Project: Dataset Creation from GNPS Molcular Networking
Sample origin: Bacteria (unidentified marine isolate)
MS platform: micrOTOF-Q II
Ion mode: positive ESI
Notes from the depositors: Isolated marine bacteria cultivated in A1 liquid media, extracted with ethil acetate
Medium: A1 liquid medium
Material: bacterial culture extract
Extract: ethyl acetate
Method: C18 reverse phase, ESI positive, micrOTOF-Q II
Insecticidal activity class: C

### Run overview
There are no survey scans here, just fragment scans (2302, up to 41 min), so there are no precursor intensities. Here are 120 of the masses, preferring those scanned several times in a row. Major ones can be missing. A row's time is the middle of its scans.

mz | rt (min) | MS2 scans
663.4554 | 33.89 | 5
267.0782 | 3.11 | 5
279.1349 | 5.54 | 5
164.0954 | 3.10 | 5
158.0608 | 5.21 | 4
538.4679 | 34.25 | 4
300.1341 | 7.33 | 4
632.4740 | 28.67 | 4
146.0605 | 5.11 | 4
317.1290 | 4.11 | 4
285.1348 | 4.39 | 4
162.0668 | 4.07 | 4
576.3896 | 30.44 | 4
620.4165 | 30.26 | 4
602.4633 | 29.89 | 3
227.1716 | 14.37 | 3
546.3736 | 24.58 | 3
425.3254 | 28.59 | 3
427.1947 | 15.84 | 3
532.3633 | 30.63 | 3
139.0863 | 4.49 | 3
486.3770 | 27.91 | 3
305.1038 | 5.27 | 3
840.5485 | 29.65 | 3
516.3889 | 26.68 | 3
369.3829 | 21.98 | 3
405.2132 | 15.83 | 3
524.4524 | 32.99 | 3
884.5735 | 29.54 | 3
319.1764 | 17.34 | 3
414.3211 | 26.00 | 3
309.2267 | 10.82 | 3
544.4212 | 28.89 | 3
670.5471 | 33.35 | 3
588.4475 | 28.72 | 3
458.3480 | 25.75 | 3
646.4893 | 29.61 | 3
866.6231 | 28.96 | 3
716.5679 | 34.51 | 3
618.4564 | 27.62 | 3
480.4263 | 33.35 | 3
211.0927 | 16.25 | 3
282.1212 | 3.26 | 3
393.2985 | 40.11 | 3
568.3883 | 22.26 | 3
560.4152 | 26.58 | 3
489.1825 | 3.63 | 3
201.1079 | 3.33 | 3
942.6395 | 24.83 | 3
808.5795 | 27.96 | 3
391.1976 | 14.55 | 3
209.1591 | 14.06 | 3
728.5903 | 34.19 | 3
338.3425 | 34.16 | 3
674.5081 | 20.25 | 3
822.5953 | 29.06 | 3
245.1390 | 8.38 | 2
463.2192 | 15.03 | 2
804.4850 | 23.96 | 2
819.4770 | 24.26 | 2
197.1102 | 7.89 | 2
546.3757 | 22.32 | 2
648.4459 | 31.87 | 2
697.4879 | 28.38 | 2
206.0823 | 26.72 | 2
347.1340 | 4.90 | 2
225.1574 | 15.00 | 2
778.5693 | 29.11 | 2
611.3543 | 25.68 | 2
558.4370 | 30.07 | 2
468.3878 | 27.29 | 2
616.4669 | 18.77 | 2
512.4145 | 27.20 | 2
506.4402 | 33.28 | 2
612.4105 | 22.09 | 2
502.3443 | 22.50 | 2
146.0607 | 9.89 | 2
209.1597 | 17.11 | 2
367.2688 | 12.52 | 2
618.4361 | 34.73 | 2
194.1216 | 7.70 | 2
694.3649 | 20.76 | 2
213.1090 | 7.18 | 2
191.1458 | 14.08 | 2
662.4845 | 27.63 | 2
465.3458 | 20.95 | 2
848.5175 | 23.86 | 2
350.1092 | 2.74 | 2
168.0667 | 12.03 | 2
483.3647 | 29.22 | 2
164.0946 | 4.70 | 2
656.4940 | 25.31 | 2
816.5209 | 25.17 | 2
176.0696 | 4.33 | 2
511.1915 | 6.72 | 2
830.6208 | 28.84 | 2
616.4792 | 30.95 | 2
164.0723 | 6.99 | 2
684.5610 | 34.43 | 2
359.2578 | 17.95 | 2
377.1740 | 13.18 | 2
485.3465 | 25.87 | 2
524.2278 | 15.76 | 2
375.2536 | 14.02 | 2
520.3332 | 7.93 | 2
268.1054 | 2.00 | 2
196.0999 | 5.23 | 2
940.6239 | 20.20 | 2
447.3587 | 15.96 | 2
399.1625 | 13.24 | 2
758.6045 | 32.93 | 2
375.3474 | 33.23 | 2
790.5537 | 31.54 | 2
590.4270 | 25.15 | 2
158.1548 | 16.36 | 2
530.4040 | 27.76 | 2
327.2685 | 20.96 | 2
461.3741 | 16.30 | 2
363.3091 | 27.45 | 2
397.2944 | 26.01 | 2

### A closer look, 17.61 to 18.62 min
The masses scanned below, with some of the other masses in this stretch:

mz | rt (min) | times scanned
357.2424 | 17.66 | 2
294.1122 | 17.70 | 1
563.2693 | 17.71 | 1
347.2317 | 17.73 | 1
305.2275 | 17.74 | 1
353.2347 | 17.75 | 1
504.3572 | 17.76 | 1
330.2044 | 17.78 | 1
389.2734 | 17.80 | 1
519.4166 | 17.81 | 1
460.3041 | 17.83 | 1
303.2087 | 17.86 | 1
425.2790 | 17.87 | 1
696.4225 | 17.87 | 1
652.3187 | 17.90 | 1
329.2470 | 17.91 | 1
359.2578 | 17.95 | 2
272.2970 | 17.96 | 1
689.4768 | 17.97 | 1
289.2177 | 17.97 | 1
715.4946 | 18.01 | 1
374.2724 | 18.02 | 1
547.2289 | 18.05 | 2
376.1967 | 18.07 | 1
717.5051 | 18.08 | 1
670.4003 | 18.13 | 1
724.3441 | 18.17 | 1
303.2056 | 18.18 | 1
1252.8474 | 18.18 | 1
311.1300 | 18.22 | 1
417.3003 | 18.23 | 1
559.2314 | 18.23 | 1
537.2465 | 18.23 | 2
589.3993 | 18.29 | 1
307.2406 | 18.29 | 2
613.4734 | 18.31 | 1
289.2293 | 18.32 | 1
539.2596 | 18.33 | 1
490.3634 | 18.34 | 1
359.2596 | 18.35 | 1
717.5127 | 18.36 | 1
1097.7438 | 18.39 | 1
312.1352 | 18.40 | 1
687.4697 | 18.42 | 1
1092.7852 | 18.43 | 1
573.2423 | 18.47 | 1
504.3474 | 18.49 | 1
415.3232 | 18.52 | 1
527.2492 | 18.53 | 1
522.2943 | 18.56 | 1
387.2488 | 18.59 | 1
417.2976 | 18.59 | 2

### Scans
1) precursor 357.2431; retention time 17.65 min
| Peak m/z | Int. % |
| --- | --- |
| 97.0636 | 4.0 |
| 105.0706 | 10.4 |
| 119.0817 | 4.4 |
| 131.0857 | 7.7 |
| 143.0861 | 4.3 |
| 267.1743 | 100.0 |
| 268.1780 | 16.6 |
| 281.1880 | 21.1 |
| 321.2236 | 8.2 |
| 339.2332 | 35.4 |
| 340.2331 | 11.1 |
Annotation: Tentative composition C23H33O3+. This scan alone may not settle the call. (p = 0.78)

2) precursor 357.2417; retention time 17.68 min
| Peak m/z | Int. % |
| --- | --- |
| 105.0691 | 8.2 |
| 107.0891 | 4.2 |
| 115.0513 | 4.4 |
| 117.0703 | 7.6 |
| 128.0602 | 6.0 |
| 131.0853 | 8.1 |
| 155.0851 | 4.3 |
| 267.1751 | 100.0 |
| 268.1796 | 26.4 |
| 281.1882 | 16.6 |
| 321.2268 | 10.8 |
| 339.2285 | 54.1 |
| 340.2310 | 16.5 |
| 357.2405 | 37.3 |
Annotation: Tentative composition C23H33O3+. This scan alone may not settle the call. (p = 0.78)

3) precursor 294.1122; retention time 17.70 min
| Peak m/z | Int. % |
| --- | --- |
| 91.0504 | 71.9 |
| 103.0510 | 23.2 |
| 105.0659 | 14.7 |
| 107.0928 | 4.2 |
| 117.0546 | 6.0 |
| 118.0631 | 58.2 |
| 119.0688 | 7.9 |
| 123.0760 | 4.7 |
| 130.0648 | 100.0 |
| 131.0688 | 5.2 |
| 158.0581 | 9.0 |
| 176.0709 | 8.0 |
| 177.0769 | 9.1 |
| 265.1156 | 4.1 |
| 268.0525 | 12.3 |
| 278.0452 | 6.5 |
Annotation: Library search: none. Tentative formulas, best first: C10H20N3O5S+, score 0.08.

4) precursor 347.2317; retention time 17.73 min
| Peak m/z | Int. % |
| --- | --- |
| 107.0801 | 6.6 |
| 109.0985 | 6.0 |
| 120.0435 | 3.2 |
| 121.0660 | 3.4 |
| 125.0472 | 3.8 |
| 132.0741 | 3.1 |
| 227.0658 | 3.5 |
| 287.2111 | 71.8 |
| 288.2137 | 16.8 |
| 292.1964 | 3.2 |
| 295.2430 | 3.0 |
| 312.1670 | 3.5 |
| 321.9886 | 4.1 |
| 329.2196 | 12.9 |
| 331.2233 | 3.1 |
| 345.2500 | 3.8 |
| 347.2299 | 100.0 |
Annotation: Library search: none. Formula: undetermined. Precursor loses H2O to 329.2196, C2H4O2 to 287.2111.

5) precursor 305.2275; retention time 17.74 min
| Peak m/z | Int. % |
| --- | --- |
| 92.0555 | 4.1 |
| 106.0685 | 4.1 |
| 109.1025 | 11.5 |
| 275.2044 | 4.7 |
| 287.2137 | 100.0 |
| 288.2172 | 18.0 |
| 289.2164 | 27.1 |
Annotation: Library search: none. Tentative formulas, best first: C16H34O3P+, score 0.41. Precursor loses H2O to 287.2137. Small ions: 109.1025 C8H13+.

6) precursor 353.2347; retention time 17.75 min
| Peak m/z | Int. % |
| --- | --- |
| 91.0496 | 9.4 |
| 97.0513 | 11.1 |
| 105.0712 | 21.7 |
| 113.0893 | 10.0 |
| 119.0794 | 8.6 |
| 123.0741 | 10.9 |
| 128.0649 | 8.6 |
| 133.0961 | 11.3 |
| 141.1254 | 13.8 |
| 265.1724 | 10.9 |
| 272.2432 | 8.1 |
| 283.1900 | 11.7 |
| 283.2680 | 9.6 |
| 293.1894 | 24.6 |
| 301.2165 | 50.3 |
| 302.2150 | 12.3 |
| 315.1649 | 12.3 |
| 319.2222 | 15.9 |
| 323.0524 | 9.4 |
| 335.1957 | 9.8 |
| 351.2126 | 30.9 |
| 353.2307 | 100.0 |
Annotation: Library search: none. Formula: undetermined. Small ions: 119.0794 C4H11N2O2+.

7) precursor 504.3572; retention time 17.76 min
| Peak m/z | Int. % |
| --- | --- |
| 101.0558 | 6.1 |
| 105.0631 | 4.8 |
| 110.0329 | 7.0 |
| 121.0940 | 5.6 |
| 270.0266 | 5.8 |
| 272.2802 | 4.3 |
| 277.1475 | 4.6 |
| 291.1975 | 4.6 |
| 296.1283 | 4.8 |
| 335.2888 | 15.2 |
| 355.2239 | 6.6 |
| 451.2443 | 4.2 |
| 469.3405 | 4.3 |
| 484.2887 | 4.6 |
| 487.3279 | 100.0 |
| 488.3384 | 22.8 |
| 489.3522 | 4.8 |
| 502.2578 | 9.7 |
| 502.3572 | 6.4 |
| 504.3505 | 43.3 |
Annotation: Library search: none. Formula: undetermined. Precursor loses NH3 to 487.3279.

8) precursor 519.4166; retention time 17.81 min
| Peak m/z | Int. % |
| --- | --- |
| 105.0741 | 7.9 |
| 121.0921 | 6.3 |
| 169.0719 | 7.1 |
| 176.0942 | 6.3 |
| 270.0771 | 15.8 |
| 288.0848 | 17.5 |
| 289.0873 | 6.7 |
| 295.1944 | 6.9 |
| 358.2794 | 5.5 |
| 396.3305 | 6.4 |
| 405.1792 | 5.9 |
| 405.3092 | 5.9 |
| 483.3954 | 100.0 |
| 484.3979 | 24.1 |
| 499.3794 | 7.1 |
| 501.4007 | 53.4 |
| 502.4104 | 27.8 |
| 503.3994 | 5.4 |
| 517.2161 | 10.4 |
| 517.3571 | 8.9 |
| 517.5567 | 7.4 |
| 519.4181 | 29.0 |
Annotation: Ion C31H55N2O4+, likely [M+H]+ of C31H54N2O4; structure open. (p = 0.90). Likely class: Steroids and steroid derivatives. This scan alone may not settle the call.
Structure candidates for C31H54N2O4 [M+H]+, most likely first: CC(=O)NCCCCCNC(=O)CCC(C)C1CCC2C3CCC4CC(O)CCC4(C)C3CC(O)C12C (in silico), p=15%; none of these, p=85%

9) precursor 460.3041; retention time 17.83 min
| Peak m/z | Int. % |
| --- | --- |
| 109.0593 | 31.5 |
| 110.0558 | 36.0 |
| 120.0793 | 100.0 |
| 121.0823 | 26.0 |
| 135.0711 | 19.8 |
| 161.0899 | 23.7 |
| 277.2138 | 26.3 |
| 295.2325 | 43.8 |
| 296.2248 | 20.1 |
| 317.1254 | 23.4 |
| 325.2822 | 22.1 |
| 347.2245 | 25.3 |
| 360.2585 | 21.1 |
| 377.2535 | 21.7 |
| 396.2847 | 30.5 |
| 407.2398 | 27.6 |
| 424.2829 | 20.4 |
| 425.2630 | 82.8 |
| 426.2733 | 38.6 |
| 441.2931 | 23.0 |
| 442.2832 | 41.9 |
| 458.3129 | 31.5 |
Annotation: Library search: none. Formula: undetermined. Precursor loses H2O + NH3 to 425.2630, 2 H2O to 424.2829, CH2O2 + H2O to 396.2847. Small ions: 161.0899 C6H13N2O3+.

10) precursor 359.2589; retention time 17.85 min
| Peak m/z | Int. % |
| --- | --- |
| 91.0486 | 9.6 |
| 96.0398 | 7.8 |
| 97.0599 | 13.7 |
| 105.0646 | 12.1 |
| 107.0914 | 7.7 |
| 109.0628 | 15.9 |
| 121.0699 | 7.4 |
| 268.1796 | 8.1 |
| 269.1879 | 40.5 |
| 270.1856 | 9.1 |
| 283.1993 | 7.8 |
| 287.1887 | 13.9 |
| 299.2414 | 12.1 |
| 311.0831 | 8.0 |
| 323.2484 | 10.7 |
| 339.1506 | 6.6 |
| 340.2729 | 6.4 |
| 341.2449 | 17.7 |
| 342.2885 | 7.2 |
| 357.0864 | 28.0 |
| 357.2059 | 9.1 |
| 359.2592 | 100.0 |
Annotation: Fragments: 341.2449 C23H33O2+, 269.1879 C19H25O+, 109.0628 C7H9O+. Tentative composition C23H35O3+.

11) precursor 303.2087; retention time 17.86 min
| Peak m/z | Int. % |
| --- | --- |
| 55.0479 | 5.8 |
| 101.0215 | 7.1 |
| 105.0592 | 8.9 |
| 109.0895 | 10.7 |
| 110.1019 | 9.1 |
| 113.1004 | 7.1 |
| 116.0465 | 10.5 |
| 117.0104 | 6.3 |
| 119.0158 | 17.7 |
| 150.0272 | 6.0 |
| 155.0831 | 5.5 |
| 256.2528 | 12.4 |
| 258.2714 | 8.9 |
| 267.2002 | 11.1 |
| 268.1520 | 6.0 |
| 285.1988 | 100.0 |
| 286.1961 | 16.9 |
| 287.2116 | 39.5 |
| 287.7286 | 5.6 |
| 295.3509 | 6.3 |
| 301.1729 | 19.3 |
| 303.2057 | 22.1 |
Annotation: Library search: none. Tentative formulas, best first: C16H32O3P+, score 0.65. The first would be C16H31O3P as [M+H]+. Precursor loses H2O to 285.1988.

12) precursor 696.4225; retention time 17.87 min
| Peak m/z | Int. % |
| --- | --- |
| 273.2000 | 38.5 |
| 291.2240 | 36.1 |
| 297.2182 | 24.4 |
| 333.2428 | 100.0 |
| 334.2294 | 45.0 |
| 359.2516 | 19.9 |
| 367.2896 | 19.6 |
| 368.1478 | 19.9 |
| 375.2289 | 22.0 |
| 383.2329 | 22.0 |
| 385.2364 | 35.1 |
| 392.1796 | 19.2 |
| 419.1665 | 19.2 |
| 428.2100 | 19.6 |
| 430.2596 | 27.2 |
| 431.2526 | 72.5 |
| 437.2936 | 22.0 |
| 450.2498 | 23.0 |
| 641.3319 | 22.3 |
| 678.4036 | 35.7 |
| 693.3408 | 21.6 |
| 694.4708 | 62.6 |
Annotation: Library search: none. Formula: undetermined. Precursor loses H2O to 678.4036.

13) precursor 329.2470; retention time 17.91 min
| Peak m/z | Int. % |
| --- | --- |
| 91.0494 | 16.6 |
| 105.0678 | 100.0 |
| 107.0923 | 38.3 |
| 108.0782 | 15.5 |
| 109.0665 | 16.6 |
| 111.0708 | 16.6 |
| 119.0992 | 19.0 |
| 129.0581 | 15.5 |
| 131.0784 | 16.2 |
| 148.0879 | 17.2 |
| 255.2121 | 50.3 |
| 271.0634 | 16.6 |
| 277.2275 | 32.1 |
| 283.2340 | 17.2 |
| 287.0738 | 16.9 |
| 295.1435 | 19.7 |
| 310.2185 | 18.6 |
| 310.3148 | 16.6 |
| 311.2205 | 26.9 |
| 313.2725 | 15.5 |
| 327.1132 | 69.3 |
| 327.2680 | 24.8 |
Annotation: Assigned ions: 255.2121 C19H27+, 105.0678 C8H9+. Tentative composition C22H33O2+. Much of the strong signal is not assigned to this ion.

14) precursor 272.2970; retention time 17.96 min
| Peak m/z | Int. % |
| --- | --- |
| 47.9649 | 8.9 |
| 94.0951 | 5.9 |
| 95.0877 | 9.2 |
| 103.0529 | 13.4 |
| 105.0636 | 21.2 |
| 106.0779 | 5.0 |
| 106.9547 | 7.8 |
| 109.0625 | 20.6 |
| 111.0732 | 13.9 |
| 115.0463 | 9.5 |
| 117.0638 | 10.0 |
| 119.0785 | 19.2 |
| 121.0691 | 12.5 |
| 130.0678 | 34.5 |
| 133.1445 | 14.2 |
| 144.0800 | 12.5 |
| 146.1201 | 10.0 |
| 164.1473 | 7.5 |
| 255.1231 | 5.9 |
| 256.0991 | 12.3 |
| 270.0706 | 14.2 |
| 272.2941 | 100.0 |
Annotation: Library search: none. Formula: undetermined.

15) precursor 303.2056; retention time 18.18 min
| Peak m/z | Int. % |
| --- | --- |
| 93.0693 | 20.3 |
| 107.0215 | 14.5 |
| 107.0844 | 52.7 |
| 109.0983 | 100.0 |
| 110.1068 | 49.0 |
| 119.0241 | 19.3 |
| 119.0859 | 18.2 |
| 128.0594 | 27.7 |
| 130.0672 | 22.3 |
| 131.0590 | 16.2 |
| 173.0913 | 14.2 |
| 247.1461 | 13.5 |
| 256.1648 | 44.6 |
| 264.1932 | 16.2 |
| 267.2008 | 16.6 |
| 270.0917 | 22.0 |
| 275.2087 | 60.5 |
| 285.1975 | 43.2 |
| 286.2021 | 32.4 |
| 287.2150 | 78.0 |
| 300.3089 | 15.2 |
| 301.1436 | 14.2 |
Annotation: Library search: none. Formula: undetermined. Precursor loses CO to 275.2087.

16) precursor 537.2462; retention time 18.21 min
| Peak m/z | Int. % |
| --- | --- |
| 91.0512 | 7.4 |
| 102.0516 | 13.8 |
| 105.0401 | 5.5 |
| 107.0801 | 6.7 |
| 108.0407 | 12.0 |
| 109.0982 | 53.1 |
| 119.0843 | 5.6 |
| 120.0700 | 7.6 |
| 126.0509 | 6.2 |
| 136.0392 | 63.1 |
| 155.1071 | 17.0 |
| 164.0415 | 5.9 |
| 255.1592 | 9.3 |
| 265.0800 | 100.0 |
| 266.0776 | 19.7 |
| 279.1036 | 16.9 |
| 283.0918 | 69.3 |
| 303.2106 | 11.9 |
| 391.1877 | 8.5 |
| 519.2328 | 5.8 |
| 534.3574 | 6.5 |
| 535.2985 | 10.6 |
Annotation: Peaks explained: 303.2106 C23H27+, 265.0800 C12H13N2O5+, 155.1071 C9H15O2+, 136.0392 C7H6NO2+. Tentative composition C26H37N2O10+. (p = 0.58)

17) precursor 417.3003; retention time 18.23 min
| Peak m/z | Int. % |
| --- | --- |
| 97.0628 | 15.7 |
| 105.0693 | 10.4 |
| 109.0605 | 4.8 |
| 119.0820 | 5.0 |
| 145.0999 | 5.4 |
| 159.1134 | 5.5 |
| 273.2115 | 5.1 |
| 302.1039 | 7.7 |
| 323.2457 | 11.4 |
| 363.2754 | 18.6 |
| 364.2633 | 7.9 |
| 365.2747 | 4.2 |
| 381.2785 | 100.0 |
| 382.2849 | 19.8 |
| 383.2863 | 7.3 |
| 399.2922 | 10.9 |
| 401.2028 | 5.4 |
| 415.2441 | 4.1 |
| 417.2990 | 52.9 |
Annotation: Fragment formulas: 399.2922 C26H39O3+, 381.2785 C26H37O2+, 105.0693 C8H9+, 97.0628 C6H9O+. Tentative composition C26H41O4+. (p = 0.72)

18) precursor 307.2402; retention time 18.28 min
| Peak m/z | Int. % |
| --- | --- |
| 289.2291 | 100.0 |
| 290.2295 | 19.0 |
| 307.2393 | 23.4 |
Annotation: Tentative composition C16H36O3P+. (p = 0.66)

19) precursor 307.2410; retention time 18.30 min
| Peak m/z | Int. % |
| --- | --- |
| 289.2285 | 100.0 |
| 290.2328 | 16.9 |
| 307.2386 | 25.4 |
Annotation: Tentative composition C16H36O3P+. (p = 0.66)

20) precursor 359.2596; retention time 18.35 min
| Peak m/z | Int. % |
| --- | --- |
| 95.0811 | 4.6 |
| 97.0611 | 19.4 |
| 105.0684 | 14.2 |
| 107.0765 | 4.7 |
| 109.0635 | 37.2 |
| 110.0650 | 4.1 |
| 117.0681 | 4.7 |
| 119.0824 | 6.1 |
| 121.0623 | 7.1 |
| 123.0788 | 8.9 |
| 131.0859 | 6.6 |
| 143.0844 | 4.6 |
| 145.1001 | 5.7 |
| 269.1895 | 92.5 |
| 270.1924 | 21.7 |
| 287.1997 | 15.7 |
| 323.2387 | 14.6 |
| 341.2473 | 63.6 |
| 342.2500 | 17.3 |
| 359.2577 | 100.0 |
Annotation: Assigned ions: 341.2473 C23H33O2+, 287.1997 C19H27O2+, 269.1895 C19H25O+, 109.0635 C7H9O+. Composition C23H35O3+; not identified further. (p = 0.97) Likely class: Steroids and steroid derivatives.

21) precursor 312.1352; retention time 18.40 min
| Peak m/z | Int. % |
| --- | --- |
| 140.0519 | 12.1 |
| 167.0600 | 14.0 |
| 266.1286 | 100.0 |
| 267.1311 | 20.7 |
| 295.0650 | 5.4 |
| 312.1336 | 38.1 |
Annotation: Assigned product ions: 266.1286 C16H16N3O+, 167.0600 C11H7N2+. Ion C17H18N3O3+, likely [M+H]+ of C17H17N3O3; structure open. (p = 1.00).
Structure candidates for C17H17N3O3 [M+H]+, most likely first: CC(C)C(NC(=O)c1cc2c(cn1)[nH]c1ccccc12)C(=O)O, p=46%; none of these, p=54%

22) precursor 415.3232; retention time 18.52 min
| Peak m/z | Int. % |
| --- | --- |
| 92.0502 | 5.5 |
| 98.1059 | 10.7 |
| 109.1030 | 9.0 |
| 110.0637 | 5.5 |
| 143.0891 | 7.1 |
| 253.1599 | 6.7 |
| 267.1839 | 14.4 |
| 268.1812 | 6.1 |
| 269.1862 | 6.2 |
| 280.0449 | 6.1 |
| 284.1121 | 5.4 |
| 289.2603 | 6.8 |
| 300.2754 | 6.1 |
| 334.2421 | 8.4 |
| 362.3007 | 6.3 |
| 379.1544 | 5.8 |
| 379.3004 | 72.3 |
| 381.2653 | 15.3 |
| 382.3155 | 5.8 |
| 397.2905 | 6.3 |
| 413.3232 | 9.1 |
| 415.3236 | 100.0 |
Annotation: Fragments: 379.3004 C27H39O+, 269.1862 C19H25O+. Tentative composition C27H43O3+. (p = 0.69).
Structure candidates for C27H44O4 [M+H-H2O]+, most likely first: Calcitetrol, C=C1C(=CC=C2CCCC3(C)C2CCC3C(C)CCC(O)C(C)(C)O)CC(O)CC1O, p=24%; none of these, p=76%

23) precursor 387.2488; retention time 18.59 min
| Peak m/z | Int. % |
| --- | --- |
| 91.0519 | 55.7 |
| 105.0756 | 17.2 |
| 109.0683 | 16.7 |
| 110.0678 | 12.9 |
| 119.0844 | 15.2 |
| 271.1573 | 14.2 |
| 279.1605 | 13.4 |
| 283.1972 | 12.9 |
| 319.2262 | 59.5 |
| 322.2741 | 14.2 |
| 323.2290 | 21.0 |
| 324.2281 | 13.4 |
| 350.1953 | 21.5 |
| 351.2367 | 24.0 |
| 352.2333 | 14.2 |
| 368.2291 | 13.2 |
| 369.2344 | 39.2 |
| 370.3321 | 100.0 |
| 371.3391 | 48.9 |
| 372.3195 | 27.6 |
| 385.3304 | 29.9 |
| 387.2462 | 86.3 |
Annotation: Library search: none. Formula: undetermined. Precursor loses H2O to 369.2344, CH2O2 + H2O to 323.2290.

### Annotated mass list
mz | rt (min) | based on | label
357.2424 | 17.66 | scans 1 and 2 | tentatively C23H33O3+
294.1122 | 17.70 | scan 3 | unassigned
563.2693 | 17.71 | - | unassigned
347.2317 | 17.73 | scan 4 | unassigned
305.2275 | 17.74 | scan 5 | unassigned
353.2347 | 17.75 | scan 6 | unassigned
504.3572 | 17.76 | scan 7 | unassigned
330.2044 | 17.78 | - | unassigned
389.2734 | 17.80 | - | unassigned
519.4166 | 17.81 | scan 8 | probably C31H54N2O4 [M+H]+
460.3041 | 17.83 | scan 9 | unassigned
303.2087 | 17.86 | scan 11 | unassigned
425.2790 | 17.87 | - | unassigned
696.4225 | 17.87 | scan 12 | unassigned
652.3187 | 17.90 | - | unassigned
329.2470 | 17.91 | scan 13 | tentatively C22H33O2+ (the spectrum may be mixed)
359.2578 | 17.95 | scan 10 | tentatively C23H35O3+
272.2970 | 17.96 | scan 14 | unassigned
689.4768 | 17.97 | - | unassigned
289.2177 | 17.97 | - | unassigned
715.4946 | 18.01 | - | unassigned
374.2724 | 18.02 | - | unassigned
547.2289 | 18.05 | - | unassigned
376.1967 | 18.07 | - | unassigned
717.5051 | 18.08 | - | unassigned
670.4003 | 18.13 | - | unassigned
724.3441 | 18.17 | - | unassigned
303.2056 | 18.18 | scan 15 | unassigned
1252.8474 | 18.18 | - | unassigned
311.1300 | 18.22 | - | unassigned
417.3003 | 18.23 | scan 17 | tentatively C26H41O4+
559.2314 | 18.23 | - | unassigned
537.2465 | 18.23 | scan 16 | tentatively C26H37N2O10+
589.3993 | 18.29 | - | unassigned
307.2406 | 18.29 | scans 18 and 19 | tentatively C16H36O3P+
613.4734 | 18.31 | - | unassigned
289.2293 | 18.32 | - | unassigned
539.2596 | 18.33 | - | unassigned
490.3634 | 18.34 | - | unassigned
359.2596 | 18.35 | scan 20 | C23H35O3+
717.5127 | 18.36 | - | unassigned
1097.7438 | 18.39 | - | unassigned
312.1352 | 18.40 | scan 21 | probably C17H17N3O3 [M+H]+
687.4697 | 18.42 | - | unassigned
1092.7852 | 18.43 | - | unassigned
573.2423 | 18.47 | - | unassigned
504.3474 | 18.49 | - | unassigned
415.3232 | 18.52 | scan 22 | tentatively C27H43O3+
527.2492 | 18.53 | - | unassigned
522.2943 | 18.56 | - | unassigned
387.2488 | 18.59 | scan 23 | unassigned
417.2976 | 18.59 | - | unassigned